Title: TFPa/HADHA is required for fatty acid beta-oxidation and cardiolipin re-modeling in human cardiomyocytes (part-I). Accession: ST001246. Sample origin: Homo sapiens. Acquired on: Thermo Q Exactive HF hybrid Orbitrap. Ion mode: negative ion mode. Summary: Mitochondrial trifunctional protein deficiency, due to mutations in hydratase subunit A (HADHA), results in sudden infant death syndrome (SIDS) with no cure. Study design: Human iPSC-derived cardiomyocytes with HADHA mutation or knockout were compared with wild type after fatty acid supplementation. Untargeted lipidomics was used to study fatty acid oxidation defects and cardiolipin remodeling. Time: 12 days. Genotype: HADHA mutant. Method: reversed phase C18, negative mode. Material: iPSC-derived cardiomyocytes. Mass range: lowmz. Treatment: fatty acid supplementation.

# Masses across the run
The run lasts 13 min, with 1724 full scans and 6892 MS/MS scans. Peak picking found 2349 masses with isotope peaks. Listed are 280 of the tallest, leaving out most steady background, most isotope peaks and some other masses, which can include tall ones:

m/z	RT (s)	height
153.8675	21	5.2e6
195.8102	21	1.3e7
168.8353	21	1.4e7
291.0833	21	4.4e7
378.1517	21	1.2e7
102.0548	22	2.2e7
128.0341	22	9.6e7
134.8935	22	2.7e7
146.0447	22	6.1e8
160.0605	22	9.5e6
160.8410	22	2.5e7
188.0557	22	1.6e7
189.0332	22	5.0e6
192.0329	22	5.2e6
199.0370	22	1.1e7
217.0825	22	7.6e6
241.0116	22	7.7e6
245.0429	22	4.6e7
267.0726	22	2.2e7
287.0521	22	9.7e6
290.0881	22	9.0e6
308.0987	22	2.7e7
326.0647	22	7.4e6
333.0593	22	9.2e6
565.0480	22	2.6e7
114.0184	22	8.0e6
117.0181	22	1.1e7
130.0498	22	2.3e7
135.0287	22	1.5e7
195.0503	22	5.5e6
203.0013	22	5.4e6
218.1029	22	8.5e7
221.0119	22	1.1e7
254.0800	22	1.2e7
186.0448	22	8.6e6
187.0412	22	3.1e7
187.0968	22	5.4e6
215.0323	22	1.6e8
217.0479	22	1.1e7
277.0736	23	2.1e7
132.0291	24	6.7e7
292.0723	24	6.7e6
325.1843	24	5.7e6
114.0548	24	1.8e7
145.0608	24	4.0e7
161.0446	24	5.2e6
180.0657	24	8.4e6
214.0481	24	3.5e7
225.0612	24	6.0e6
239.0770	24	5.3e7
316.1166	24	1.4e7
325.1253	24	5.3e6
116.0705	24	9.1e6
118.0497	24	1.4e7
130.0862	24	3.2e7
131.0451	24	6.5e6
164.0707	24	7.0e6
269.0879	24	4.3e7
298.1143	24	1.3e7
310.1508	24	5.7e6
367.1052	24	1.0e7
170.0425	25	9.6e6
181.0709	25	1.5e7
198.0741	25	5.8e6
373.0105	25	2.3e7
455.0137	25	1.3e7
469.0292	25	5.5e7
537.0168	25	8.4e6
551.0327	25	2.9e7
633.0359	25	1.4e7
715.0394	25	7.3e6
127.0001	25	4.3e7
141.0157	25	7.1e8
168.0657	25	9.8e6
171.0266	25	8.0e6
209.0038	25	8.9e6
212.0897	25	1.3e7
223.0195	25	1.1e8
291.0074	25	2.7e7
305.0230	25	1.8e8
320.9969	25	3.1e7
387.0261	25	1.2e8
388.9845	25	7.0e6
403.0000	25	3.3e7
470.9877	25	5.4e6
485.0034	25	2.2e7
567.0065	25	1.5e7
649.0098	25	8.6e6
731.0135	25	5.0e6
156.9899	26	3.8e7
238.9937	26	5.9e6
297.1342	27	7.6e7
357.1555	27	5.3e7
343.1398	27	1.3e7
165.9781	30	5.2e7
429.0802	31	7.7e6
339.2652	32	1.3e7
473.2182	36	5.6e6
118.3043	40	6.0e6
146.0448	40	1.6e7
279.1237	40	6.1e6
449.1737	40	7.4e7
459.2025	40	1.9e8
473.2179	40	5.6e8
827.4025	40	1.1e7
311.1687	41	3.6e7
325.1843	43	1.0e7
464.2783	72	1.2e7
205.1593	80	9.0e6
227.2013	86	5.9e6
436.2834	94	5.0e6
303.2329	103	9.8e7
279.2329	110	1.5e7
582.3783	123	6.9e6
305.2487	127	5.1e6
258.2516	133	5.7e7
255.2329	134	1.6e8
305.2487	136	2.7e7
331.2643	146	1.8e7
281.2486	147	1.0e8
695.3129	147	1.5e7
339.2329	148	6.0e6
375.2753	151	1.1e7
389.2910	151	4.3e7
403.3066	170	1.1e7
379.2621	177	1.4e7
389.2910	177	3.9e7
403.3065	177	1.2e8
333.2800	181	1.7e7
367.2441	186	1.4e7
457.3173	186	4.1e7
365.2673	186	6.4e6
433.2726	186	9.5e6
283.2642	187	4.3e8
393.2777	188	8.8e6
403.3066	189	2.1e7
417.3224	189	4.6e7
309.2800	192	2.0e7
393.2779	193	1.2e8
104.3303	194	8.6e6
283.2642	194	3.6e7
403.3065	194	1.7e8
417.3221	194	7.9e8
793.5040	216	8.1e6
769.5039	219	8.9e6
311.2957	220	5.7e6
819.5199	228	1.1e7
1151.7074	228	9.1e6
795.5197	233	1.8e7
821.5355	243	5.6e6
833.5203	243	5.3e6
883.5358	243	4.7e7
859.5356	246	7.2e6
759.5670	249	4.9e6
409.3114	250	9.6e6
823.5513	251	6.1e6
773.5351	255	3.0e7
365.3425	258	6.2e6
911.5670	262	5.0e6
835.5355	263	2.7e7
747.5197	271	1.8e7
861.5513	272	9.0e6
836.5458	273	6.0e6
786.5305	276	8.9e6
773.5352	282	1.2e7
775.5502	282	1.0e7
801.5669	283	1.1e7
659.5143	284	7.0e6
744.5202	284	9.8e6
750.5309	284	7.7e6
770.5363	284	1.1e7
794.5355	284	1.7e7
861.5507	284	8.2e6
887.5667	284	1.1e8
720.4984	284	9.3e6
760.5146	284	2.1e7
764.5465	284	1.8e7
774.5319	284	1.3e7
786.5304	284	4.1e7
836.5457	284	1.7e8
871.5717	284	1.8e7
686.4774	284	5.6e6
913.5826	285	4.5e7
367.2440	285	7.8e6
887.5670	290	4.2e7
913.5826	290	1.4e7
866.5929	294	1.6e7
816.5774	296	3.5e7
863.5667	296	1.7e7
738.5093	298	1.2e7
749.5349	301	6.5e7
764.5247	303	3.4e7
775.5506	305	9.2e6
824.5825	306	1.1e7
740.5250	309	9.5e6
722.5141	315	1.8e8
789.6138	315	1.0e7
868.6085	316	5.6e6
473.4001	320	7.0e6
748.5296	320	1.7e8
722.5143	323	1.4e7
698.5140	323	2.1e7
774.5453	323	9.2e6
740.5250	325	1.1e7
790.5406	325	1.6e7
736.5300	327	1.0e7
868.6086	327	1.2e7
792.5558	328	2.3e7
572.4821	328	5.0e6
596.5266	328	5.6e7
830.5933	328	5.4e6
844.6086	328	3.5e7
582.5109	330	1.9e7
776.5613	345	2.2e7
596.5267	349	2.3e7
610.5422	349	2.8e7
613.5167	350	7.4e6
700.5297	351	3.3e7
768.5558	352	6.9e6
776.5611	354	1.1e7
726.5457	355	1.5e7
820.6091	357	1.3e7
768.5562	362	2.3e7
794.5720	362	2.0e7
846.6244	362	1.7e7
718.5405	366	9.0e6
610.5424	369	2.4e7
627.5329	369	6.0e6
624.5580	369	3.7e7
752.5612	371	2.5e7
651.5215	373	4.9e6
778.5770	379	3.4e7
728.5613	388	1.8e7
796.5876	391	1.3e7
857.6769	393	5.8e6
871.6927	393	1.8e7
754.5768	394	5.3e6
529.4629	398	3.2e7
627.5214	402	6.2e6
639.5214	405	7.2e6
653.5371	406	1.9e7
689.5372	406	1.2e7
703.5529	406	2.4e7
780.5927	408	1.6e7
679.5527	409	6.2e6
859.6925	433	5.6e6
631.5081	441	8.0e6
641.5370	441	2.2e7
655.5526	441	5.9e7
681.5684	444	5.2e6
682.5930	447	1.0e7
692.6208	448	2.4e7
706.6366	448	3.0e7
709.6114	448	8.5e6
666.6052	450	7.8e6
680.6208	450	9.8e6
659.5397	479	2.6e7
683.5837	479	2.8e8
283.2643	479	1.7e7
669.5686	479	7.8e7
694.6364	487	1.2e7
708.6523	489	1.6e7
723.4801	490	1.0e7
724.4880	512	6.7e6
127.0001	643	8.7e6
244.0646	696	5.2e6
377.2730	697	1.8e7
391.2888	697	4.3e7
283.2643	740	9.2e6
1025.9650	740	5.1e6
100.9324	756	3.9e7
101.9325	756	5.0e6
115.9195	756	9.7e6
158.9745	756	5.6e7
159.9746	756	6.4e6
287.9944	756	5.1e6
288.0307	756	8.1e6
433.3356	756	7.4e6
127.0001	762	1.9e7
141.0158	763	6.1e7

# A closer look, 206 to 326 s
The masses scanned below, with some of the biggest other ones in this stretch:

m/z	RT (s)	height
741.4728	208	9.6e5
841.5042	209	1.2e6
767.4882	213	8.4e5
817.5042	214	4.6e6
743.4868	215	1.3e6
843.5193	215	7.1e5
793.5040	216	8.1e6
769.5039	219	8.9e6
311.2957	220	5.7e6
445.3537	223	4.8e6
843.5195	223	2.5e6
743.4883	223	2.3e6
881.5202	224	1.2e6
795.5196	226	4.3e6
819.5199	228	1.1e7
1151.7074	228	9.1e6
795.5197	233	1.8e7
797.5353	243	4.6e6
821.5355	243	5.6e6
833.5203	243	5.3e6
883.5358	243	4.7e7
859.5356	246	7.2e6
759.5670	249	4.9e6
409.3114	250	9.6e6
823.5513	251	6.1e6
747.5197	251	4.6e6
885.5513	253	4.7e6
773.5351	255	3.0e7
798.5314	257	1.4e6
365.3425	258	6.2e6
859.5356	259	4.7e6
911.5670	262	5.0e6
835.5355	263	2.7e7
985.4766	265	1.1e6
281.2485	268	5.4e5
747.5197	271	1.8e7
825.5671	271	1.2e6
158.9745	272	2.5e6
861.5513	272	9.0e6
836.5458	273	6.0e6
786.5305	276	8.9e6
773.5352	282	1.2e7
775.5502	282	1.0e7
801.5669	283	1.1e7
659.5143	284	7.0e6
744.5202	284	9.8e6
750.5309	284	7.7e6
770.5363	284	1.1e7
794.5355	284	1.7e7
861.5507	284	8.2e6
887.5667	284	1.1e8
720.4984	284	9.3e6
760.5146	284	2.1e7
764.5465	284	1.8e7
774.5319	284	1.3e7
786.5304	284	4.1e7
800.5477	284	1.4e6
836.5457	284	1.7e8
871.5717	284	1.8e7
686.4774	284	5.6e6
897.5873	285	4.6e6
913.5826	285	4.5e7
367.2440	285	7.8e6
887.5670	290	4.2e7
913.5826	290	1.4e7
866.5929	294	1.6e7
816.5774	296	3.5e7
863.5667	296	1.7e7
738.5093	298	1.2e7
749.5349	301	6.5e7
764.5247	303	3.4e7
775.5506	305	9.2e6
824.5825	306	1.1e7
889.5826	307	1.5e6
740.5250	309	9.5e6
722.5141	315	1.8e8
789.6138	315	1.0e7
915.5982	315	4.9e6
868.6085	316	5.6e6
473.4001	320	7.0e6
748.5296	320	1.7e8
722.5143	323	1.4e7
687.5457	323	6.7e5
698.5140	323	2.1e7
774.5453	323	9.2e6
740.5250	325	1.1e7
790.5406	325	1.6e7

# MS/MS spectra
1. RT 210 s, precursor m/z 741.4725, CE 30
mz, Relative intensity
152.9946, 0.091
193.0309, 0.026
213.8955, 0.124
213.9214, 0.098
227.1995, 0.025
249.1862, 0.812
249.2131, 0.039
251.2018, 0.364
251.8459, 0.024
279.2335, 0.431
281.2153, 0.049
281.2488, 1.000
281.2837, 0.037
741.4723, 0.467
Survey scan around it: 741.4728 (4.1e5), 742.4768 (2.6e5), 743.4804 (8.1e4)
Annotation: phosphatidylglycerol (or its isomer BMP); PG 34:4; C40H71O10P; [M-H]-.
Assigned peaks: 249.1862: C16H25O2-; 251.2018: C16H27O2-; 279.2335: C18H31O2-; 281.2488: C18H33O2-; 741.4723: C40H70O10P- precursor

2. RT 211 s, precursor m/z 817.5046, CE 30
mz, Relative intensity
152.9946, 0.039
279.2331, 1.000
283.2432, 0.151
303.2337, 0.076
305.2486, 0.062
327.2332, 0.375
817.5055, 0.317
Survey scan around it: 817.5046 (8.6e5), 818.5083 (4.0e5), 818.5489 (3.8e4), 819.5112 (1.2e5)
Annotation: Fragments are those of a phosphatidylglycerol (or its isomer BMP). Mass fits PG 18:2_22:6, C46H75O10P, as [M-H]-.
Assigned peaks: 279.2331: C18H31O2-; 283.2432: C21H31-; 303.2337: C20H31O2-; 305.2486: C20H33O2-; 327.2332: C22H31O2-; 817.5055: C46H74O10P- precursor

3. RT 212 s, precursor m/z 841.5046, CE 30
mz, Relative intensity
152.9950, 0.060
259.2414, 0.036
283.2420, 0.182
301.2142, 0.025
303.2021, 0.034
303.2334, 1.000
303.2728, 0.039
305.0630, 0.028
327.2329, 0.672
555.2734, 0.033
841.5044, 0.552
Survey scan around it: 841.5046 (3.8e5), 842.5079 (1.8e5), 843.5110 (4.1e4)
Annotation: The fragments point to phosphatidylglycerol (or its isomer BMP): PG 20:4_22:6, C48H75O10P, [M-H]-. Double-bond positions are not determined.
Assigned peaks: 152.9950: C3H6O5P-; 303.2334: C20H31O2-; 327.2329: C22H31O2-; 841.5044: C48H74O10P- precursor

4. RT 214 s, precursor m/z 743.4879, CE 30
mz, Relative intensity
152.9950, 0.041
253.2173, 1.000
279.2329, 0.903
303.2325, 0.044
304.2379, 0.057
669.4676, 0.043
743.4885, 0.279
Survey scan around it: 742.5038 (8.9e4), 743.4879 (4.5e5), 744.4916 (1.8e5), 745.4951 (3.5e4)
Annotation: phosphatidylglycerol (or its isomer BMP); PG 16:1_18:2; C40H73O10P; [M-H]-.
Assigned peaks: 152.9950: C3H6O5P-; 253.2173: C16H29O2-; 279.2329: C18H31O2-; 303.2325: C20H31O2-; 743.4885: C40H72O10P- precursor

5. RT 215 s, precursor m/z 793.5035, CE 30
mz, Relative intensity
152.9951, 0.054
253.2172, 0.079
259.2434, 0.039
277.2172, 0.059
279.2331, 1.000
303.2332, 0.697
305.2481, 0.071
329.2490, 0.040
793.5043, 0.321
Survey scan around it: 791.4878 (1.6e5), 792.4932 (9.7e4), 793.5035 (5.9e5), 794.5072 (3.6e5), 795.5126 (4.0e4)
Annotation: phosphatidylglycerol (or its isomer BMP); PG 18:2_20:4; C44H75O10P; [M-H]-. Chain lengths come from the fragments; sn-positions and double-bond positions are open.
Assigned peaks: 152.9951: C3H6O5P-; 253.2172: C16H29O2-; 277.2172: C18H29O2-; 279.2331: C18H31O2-; 303.2332: C20H31O2-; 305.2481: C20H33O2-; 329.2490: C22H33O2-; 793.5043: C44H74O10P- precursor

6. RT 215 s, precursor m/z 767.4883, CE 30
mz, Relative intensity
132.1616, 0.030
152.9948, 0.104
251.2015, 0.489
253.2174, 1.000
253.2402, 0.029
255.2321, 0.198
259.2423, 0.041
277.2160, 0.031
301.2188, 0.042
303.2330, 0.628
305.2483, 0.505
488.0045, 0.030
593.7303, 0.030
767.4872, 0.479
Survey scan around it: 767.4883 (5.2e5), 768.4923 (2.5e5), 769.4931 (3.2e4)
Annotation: [M-H]- of PG 36:5, C42H73O10P (rule-based lipid annotation).
Assigned peaks: 251.2015: C16H27O2-; 253.2174: C16H29O2-; 255.2321: C16H31O2-; 259.2423: C19H31-; 303.2330: C20H31O2-; 305.2483: C20H33O2-; 767.4872: C42H72O10P- precursor

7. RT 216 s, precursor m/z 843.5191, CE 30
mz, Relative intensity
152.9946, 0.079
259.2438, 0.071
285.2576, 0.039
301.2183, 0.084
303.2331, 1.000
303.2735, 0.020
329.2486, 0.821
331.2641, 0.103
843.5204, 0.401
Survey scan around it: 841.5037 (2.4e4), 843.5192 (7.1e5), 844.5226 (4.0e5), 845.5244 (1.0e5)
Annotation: The fragments point to phosphatidylglycerol (or its isomer BMP): PG 20:4_22:5, C48H77O10P, [M-H]-. Double-bond positions are not determined.
Assigned peaks: 259.2438: C19H31-; 303.2331: C20H31O2-; 329.2486: C22H33O2-; 331.2641: C22H35O2-; 843.5204: C48H76O10P- precursor

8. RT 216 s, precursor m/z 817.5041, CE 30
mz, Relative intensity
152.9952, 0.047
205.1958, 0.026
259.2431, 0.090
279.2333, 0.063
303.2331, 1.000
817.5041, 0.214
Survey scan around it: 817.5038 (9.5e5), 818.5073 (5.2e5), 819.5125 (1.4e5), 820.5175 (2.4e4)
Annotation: Fragments are those of a phosphatidylglycerol (or its isomer BMP). Mass fits PG 20:4_20:4, C46H75O10P, as [M-H]-.
Assigned peaks: 152.9952: C3H6O5P-; 259.2431: C19H31-; 279.2333: C18H31O2-; 303.2331: C20H31O2-; 817.5041: C46H74O10P- precursor

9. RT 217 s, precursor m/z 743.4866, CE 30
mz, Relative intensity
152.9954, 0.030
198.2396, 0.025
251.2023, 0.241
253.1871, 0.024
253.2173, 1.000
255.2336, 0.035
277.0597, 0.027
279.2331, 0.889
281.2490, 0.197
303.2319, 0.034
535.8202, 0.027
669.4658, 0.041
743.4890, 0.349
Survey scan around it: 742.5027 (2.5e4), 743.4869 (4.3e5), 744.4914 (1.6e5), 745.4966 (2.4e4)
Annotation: Level 3: PG 16:1_18:2 | C40H73O10P | [M-H]-.
Assigned peaks: 251.2023: C16H27O2-; 253.2173: C16H29O2-; 279.2331: C18H31O2-; 281.2490: C18H33O2-; 743.4890: C40H72O10P- precursor

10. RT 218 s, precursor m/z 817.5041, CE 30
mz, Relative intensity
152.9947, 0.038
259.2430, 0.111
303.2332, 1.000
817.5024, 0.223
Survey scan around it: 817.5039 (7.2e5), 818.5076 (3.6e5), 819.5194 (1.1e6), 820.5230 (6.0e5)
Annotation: Ion formula probably C46H74O10P-.
Assigned peaks: 259.2430: C19H31-; 303.2332: C20H31O2-; 817.5024: C46H74O10P- precursor

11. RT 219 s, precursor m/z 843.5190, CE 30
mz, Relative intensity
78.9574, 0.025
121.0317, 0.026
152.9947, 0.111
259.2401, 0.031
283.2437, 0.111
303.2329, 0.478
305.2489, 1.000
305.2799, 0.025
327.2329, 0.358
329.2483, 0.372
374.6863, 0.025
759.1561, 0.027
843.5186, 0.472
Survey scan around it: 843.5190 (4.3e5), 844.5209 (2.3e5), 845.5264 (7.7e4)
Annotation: Lipid: PG 42:9 (C48H77O10P, [M-H]-). Sum composition; the individual chains are not resolved.
Assigned peaks: 283.2437: C21H31-; 303.2329: C20H31O2-; 305.2489: C20H33O2-; 327.2329: C22H31O2-; 329.2483: C22H33O2-; 843.5186: C48H76O10P- precursor

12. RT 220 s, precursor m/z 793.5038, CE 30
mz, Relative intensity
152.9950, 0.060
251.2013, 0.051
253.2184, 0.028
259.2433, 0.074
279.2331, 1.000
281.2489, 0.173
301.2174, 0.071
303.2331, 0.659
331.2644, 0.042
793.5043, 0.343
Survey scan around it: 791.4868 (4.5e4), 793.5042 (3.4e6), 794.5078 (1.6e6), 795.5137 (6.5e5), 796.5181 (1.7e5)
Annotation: PG 18:2_20:4, C44H75O10P, [M-H]-; phosphatidylglycerol (or its isomer BMP) by its class-specific fragments.
Assigned peaks: 152.9950: C3H6O5P-; 251.2013: C16H27O2-; 259.2433: C19H31-; 279.2331: C18H31O2-; 281.2489: C18H33O2-; 301.2174: C20H29O2-; 303.2331: C20H31O2-; 331.2644: C22H35O2-; 793.5043: C44H74O10P- precursor

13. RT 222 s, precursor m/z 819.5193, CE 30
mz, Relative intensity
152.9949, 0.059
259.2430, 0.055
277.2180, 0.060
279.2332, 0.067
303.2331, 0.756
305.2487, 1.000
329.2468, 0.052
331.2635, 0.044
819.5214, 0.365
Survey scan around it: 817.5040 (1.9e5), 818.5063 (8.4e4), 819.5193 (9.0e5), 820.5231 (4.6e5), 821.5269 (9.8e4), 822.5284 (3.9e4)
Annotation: PG 20:3_20:4, C46H77O10P, [M-H]-; phosphatidylglycerol (or its isomer BMP) by its class-specific fragments.
Assigned peaks: 152.9949: C3H6O5P-; 259.2430: C19H31-; 277.2180: C18H29O2-; 279.2332: C18H31O2-; 303.2331: C20H31O2-; 305.2487: C20H33O2-; 331.2635: C22H35O2-; 819.5214: C46H76O10P- precursor

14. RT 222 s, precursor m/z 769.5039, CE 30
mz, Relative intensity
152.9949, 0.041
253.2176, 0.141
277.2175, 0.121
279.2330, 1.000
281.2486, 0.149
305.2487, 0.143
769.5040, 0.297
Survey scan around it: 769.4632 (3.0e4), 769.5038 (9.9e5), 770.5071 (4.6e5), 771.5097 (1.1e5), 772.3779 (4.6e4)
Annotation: Lipid: PG 18:2_18:2 (C42H75O10P, [M-H]-). Chain lengths come from the fragments; sn-positions and double-bond positions are open.
Assigned peaks: 152.9949: C3H6O5P-; 253.2176: C16H29O2-; 277.2175: C18H29O2-; 279.2330: C18H31O2-; 281.2486: C18H33O2-; 305.2487: C20H33O2-; 769.5040: C42H74O10P- precursor

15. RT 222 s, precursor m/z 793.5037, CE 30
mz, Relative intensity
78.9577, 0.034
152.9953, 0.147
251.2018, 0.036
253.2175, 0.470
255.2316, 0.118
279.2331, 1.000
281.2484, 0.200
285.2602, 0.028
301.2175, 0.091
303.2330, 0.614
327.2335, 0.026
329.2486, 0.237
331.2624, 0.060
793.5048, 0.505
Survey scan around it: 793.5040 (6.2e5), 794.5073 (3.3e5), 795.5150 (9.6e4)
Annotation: PG 38:6, C44H75O10P, [M-H]-; phosphatidylglycerol (or its isomer BMP) by its class-specific fragments. Sum composition; the individual chains are not resolved.
Assigned peaks: 152.9953: C3H6O5P-; 253.2175: C16H29O2-; 279.2331: C18H31O2-; 281.2484: C18H33O2-; 301.2175: C20H29O2-; 303.2330: C20H31O2-; 329.2486: C22H33O2-; 793.5048: C44H74O10P- precursor

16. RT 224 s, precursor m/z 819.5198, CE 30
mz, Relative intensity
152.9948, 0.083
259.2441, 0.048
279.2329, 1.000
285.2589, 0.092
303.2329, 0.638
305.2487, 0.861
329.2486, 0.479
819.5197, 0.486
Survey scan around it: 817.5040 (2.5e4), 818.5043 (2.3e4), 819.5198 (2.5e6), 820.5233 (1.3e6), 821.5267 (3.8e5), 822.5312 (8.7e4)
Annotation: [M-H]- of PG 40:7, C46H77O10P (rule-based lipid annotation). Only the total of carbons and double bonds is known.
Assigned peaks: 259.2441: C19H31-; 279.2329: C18H31O2-; 285.2589: C21H33-; 303.2329: C20H31O2-; 305.2487: C20H33O2-; 329.2486: C22H33O2-; 819.5197: C46H76O10P- precursor

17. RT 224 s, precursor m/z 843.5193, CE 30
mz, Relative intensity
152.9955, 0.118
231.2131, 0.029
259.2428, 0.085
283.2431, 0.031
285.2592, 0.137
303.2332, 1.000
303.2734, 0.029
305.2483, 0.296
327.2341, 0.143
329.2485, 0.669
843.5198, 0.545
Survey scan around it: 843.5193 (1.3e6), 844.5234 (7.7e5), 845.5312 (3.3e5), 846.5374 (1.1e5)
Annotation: phosphatidylglycerol (or its isomer BMP); PG 20:4_22:5; C48H77O10P; [M-H]-. Chain lengths come from the fragments; sn-positions and double-bond positions are open.
Assigned peaks: 152.9955: C3H6O5P-; 259.2428: C19H31-; 285.2592: C21H33-; 303.2332: C20H31O2-; 305.2483: C20H33O2-; 329.2485: C22H33O2-; 843.5198: C48H76O10P- precursor

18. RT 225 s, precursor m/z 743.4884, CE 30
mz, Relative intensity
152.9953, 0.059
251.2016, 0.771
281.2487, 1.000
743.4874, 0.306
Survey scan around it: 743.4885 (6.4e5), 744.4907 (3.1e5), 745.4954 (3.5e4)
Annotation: [M-H]- of PG 16:2_18:1, C40H73O10P (rule-based lipid annotation).
Assigned peaks: 152.9953: C3H6O5P-; 251.2016: C16H27O2-; 281.2487: C18H33O2-; 743.4874: C40H72O10P- precursor

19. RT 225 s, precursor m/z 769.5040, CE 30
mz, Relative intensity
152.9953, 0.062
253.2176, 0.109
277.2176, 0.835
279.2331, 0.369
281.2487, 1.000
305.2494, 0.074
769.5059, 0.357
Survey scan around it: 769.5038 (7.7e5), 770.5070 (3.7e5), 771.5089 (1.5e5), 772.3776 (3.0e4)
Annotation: Fragments are those of a phosphatidylglycerol (or its isomer BMP). Mass fits PG 36:4, C42H75O10P, as [M-H]-. Sum composition; the individual chains are not resolved.
Assigned peaks: 152.9953: C3H6O5P-; 253.2176: C16H29O2-; 277.2176: C18H29O2-; 279.2331: C18H31O2-; 281.2487: C18H33O2-; 305.2494: C20H33O2-; 769.5059: C42H74O10P- precursor

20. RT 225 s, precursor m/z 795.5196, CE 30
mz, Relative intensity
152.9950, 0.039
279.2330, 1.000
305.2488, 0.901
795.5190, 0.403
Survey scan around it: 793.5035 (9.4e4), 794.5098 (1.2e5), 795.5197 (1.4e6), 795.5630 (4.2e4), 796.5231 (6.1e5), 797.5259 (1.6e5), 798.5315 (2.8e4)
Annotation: C44H76O10P-; most likely C44H77O10P as [M-H]-. No structure assigned.
Assigned peaks: 279.2330: C18H31O2-; 305.2488: C20H33O2-; 795.5190: C44H76O10P- precursor

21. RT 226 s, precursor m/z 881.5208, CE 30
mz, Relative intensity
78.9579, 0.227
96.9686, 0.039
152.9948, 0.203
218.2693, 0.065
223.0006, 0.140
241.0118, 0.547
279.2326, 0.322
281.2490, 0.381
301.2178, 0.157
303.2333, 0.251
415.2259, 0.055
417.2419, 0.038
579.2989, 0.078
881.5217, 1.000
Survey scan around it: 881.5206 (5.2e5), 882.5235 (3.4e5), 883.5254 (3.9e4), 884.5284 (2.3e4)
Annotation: Fragments are those of a phosphatidylinositol. Mass fits PI 38:6, C47H79O13P, as [M-H]-.
Assigned peaks: 223.0006: C6H8O7P-; 241.0118: C6H10O8P-; 279.2326: C18H31O2-; 281.2490: C18H33O2-; 301.2178: C20H29O2-; 303.2333: C20H31O2-; 415.2259: C21H36O6P-; 417.2419: C21H38O6P-; 881.5217: C47H78O13P- precursor

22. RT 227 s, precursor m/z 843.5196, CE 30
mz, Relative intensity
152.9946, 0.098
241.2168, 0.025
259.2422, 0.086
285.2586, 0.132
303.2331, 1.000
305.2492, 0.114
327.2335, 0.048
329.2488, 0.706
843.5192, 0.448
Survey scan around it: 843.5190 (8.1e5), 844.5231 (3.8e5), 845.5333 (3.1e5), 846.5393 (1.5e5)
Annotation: Level 3: PG 20:4_22:5 | C48H77O10P | [M-H]-. Double-bond positions are not determined.
Assigned peaks: 259.2422: C19H31-; 285.2586: C21H33-; 303.2331: C20H31O2-; 305.2492: C20H33O2-; 327.2335: C22H31O2-; 329.2488: C22H33O2-; 843.5192: C48H76O10P- precursor

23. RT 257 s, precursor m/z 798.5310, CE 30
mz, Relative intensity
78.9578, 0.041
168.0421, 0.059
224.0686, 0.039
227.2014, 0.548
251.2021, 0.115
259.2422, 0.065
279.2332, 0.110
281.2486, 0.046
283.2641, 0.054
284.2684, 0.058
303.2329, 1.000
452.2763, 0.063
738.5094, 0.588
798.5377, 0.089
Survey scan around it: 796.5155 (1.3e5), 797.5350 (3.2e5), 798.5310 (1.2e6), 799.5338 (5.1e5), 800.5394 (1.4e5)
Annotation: Lipid: PC 14:0_20:4 (C42H76NO8P, [M+HCOO]-).
Assigned peaks: 227.2014: C14H27O2-; 251.2021: C16H27O2-; 259.2422: C19H31-; 279.2332: C18H31O2-; 281.2486: C18H33O2-; 283.2641: C18H35O2-; 303.2329: C20H31O2-; 738.5094: C41H73NO8P- (C2H4O2 lost); 798.5377: C43H77NO10P- precursor

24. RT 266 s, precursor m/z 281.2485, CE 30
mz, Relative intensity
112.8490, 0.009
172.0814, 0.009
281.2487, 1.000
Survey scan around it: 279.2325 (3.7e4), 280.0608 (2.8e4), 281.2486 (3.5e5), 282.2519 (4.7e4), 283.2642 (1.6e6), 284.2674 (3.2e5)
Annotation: Ion formula C18H33O2-; adduct and structure open. May be an in-source fragment.

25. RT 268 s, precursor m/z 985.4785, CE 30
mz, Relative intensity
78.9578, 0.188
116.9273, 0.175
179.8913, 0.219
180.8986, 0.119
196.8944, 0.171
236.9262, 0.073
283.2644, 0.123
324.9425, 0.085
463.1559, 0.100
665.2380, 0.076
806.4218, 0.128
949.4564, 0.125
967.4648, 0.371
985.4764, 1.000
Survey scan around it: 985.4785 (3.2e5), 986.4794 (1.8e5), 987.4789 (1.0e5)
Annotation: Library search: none. Formula: undetermined. Mass differences fit H2O to 967.4648, 2 H2O to 949.4564.

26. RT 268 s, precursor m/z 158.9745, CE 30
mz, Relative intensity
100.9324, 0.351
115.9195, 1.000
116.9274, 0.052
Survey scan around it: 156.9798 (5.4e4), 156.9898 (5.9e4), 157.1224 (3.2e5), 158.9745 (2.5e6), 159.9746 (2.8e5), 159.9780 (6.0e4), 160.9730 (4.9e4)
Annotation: Reads as inorganic or metal-containing ion.

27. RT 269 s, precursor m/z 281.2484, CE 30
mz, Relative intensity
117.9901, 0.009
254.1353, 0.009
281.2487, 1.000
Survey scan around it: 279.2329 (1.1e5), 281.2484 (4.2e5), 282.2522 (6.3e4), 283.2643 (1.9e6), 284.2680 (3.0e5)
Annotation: Ion formula C18H33O2-; adduct and structure open. May be an in-source fragment.

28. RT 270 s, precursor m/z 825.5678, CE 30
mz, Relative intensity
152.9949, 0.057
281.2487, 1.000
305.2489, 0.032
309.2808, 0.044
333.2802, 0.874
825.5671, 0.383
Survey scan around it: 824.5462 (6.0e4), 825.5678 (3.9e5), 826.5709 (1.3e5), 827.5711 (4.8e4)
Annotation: phosphatidylglycerol (or its isomer BMP); PG 18:1_22:3; C46H83O10P; [M-H]-. Chain lengths come from the fragments; sn-positions and double-bond positions are open.
Assigned peaks: 152.9949: C3H6O5P-; 281.2487: C18H33O2-; 309.2808: C20H37O2-; 333.2802: C22H37O2-; 825.5671: C46H82O10P- precursor

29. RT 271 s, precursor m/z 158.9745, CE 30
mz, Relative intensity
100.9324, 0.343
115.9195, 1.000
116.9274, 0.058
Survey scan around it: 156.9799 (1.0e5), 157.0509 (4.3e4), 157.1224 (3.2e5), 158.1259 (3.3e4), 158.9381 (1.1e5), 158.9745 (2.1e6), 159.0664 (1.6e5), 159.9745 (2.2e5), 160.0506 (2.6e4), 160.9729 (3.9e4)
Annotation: Reads as inorganic or metal-containing ion.

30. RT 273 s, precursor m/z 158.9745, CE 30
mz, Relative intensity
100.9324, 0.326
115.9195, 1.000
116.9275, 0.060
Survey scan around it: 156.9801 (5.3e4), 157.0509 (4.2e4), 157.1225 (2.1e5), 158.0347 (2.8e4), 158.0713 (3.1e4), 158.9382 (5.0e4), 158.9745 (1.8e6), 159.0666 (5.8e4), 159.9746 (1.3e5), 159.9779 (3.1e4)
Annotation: Reads as inorganic or metal-containing ion.

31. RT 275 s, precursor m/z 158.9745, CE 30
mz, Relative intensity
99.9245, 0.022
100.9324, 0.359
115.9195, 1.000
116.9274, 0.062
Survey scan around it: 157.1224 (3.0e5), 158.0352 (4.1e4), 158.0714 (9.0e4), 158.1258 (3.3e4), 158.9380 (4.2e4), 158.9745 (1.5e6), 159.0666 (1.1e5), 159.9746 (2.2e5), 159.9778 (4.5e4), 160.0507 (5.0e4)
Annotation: Reads as inorganic or metal-containing ion.

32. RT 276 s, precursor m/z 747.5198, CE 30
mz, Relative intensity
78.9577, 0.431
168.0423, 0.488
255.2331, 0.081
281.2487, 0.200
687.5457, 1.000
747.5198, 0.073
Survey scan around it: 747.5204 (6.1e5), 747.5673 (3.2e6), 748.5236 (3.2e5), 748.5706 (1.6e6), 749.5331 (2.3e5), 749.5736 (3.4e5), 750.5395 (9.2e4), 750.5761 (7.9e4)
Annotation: Ion formula C40H76O10P-; adduct and structure open. A better scan would help confirm this. The spectrum may be mixed.

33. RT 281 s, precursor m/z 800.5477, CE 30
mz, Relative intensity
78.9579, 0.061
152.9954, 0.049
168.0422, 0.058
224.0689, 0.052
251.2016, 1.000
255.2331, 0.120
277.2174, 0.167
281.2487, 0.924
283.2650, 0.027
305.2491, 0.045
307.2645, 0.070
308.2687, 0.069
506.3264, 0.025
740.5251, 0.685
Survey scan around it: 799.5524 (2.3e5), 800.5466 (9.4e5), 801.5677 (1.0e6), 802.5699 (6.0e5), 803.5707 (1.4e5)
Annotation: Fragments are those of a phosphatidylcholine. Mass fits PC 16:2_18:1, C42H78NO8P, as [M+HCOO]-. Chain lengths come from the fragments; sn-positions and double-bond positions are open.
Assigned peaks: 152.9954: C3H6O5P-; 168.0422: C4H11NO4P-; 224.0689: C7H15NO5P-; 251.2016: C16H27O2-; 255.2331: C16H31O2-; 277.2174: C18H29O2-; 281.2487: C18H33O2-; 305.2491: C20H33O2-; 307.2645: C20H35O2-; 740.5251: C41H75NO8P- (C2H4O2 lost)

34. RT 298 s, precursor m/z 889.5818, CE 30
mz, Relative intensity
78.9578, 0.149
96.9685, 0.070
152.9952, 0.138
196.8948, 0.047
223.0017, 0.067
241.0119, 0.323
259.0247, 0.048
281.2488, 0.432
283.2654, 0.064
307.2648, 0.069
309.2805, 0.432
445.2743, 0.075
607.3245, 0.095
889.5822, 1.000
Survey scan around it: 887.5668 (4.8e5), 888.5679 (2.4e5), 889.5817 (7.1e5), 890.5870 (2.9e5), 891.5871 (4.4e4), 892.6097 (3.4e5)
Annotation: Level 3: PI 18:1_20:1 | C47H87O13P | [M-H]-. Double-bond positions are not determined.
Assigned peaks: 152.9952: C3H6O5P-; 223.0017: C6H8O7P-; 241.0119: C6H10O8P-; 259.0247: C13H7O6-; 281.2488: C18H33O2-; 307.2648: C20H35O2-; 309.2805: C20H37O2-; 445.2743: C30H37O3-; 607.3245: C29H52O11P-; 889.5822: C47H86O13P- precursor

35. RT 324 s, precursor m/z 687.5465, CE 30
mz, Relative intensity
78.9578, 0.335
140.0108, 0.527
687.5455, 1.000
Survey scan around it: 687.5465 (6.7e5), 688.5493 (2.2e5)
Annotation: Ion formula C38H76N2O6P-; adduct and structure open.

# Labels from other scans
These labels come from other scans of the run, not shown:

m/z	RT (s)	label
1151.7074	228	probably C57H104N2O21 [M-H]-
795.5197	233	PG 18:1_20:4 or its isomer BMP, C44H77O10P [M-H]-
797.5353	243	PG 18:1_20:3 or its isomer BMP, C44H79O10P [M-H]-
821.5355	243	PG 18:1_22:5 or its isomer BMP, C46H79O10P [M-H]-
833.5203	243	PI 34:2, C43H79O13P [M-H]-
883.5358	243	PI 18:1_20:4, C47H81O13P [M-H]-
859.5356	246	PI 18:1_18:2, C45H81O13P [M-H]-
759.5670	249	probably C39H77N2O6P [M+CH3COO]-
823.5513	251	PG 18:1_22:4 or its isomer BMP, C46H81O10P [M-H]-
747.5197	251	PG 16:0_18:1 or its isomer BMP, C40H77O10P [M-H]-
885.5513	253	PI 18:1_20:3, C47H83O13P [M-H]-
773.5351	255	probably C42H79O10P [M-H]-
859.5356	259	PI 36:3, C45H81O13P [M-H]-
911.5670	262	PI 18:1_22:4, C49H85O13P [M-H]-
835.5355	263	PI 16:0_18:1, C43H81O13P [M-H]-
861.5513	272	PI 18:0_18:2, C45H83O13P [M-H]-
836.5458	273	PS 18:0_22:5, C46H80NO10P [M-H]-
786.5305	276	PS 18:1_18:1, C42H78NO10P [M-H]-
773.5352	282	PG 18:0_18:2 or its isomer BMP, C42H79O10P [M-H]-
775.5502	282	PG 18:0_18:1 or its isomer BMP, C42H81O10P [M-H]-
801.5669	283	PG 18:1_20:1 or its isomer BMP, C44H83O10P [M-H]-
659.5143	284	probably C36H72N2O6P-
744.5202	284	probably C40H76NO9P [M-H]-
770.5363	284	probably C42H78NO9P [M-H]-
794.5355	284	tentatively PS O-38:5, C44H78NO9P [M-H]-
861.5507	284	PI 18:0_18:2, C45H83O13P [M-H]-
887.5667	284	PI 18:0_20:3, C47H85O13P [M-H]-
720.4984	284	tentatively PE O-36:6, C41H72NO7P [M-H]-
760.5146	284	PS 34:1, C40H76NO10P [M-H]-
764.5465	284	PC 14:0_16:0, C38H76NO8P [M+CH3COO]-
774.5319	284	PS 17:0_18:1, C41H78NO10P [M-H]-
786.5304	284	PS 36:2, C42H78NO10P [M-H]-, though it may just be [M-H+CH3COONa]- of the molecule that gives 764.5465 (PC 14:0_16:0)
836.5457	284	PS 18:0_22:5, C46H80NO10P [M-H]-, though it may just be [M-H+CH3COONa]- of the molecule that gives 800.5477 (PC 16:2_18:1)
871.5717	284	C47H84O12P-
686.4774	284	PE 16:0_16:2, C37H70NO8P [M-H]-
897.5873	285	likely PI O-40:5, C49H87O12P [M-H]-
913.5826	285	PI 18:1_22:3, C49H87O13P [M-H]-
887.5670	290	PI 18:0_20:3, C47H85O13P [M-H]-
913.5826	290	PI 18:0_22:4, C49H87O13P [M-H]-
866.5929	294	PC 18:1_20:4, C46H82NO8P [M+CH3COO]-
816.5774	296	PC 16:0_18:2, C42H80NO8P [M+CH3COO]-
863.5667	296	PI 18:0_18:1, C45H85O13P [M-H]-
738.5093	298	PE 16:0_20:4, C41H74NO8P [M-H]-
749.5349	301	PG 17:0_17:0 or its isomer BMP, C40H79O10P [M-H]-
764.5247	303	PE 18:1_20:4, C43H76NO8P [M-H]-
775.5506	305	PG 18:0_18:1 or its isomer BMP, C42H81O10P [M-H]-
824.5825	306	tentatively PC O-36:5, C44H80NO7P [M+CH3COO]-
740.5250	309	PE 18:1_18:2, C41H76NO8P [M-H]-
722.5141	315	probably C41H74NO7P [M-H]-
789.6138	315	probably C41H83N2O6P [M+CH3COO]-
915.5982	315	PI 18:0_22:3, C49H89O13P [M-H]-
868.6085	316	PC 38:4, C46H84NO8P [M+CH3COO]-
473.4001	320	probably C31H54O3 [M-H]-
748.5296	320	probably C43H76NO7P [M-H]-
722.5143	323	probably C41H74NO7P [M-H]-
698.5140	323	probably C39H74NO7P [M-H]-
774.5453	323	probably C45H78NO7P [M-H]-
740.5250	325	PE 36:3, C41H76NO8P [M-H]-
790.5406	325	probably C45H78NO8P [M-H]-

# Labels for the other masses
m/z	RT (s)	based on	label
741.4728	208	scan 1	PG 34:4 or its isomer BMP, C40H71O10P [M-H]-
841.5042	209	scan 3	PG 20:4_22:6 or its isomer BMP, C48H75O10P [M-H]-
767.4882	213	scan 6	PG 36:5 or its isomer BMP, C42H73O10P [M-H]-
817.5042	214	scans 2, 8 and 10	PG 18:2_22:6 or its isomer BMP, C46H75O10P [M-H]-
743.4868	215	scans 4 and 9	PG 16:1_18:2 or its isomer BMP, C40H73O10P [M-H]-
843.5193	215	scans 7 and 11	PG 20:4_22:5 or its isomer BMP, C48H77O10P [M-H]-
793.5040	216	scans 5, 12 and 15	PG 18:2_20:4 or its isomer BMP, C44H75O10P [M-H]-
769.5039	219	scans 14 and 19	PG 18:2_18:2 or its isomer BMP, C42H75O10P [M-H]-
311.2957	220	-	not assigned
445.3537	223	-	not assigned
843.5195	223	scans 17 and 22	PG 20:4_22:5 or its isomer BMP, C48H77O10P [M-H]-
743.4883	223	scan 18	PG 16:2_18:1 or its isomer BMP, C40H73O10P [M-H]-
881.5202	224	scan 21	PI 38:6, C47H79O13P [M-H]-
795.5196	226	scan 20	probably C44H77O10P [M-H]-
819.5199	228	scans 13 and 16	PG 20:3_20:4 or its isomer BMP, C46H77O10P [M-H]-
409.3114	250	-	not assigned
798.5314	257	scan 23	PC 14:0_20:4, C42H76NO8P [M+HCOO]-
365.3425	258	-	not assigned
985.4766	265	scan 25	not assigned
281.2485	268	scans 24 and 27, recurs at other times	probably C18H33O2- (perhaps background, or a peak's tail)
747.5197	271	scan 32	probably C40H76O10P- (the spectrum may be mixed)
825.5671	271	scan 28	PG 18:1_22:3 or its isomer BMP, C46H83O10P [M-H]-
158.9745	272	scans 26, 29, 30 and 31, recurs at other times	probably an inorganic or metal-containing ion (perhaps background, or a peak's tail)
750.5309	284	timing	probably [M+HCOO]- of the molecule that gives 764.5465 (PC 14:0_16:0)
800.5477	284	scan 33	PC 16:2_18:1, C42H78NO8P [M+HCOO]-
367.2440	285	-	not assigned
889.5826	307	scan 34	PI 18:1_20:1, C47H87O13P [M-H]-
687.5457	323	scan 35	probably C38H76N2O6P-

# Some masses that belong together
- At 284 s, 2 masses probably come from one molecule, PC 14:0_16:0 (C38H76NO8P): 764.5465 [M+CH3COO]- and 750.5309 [M+HCOO]-.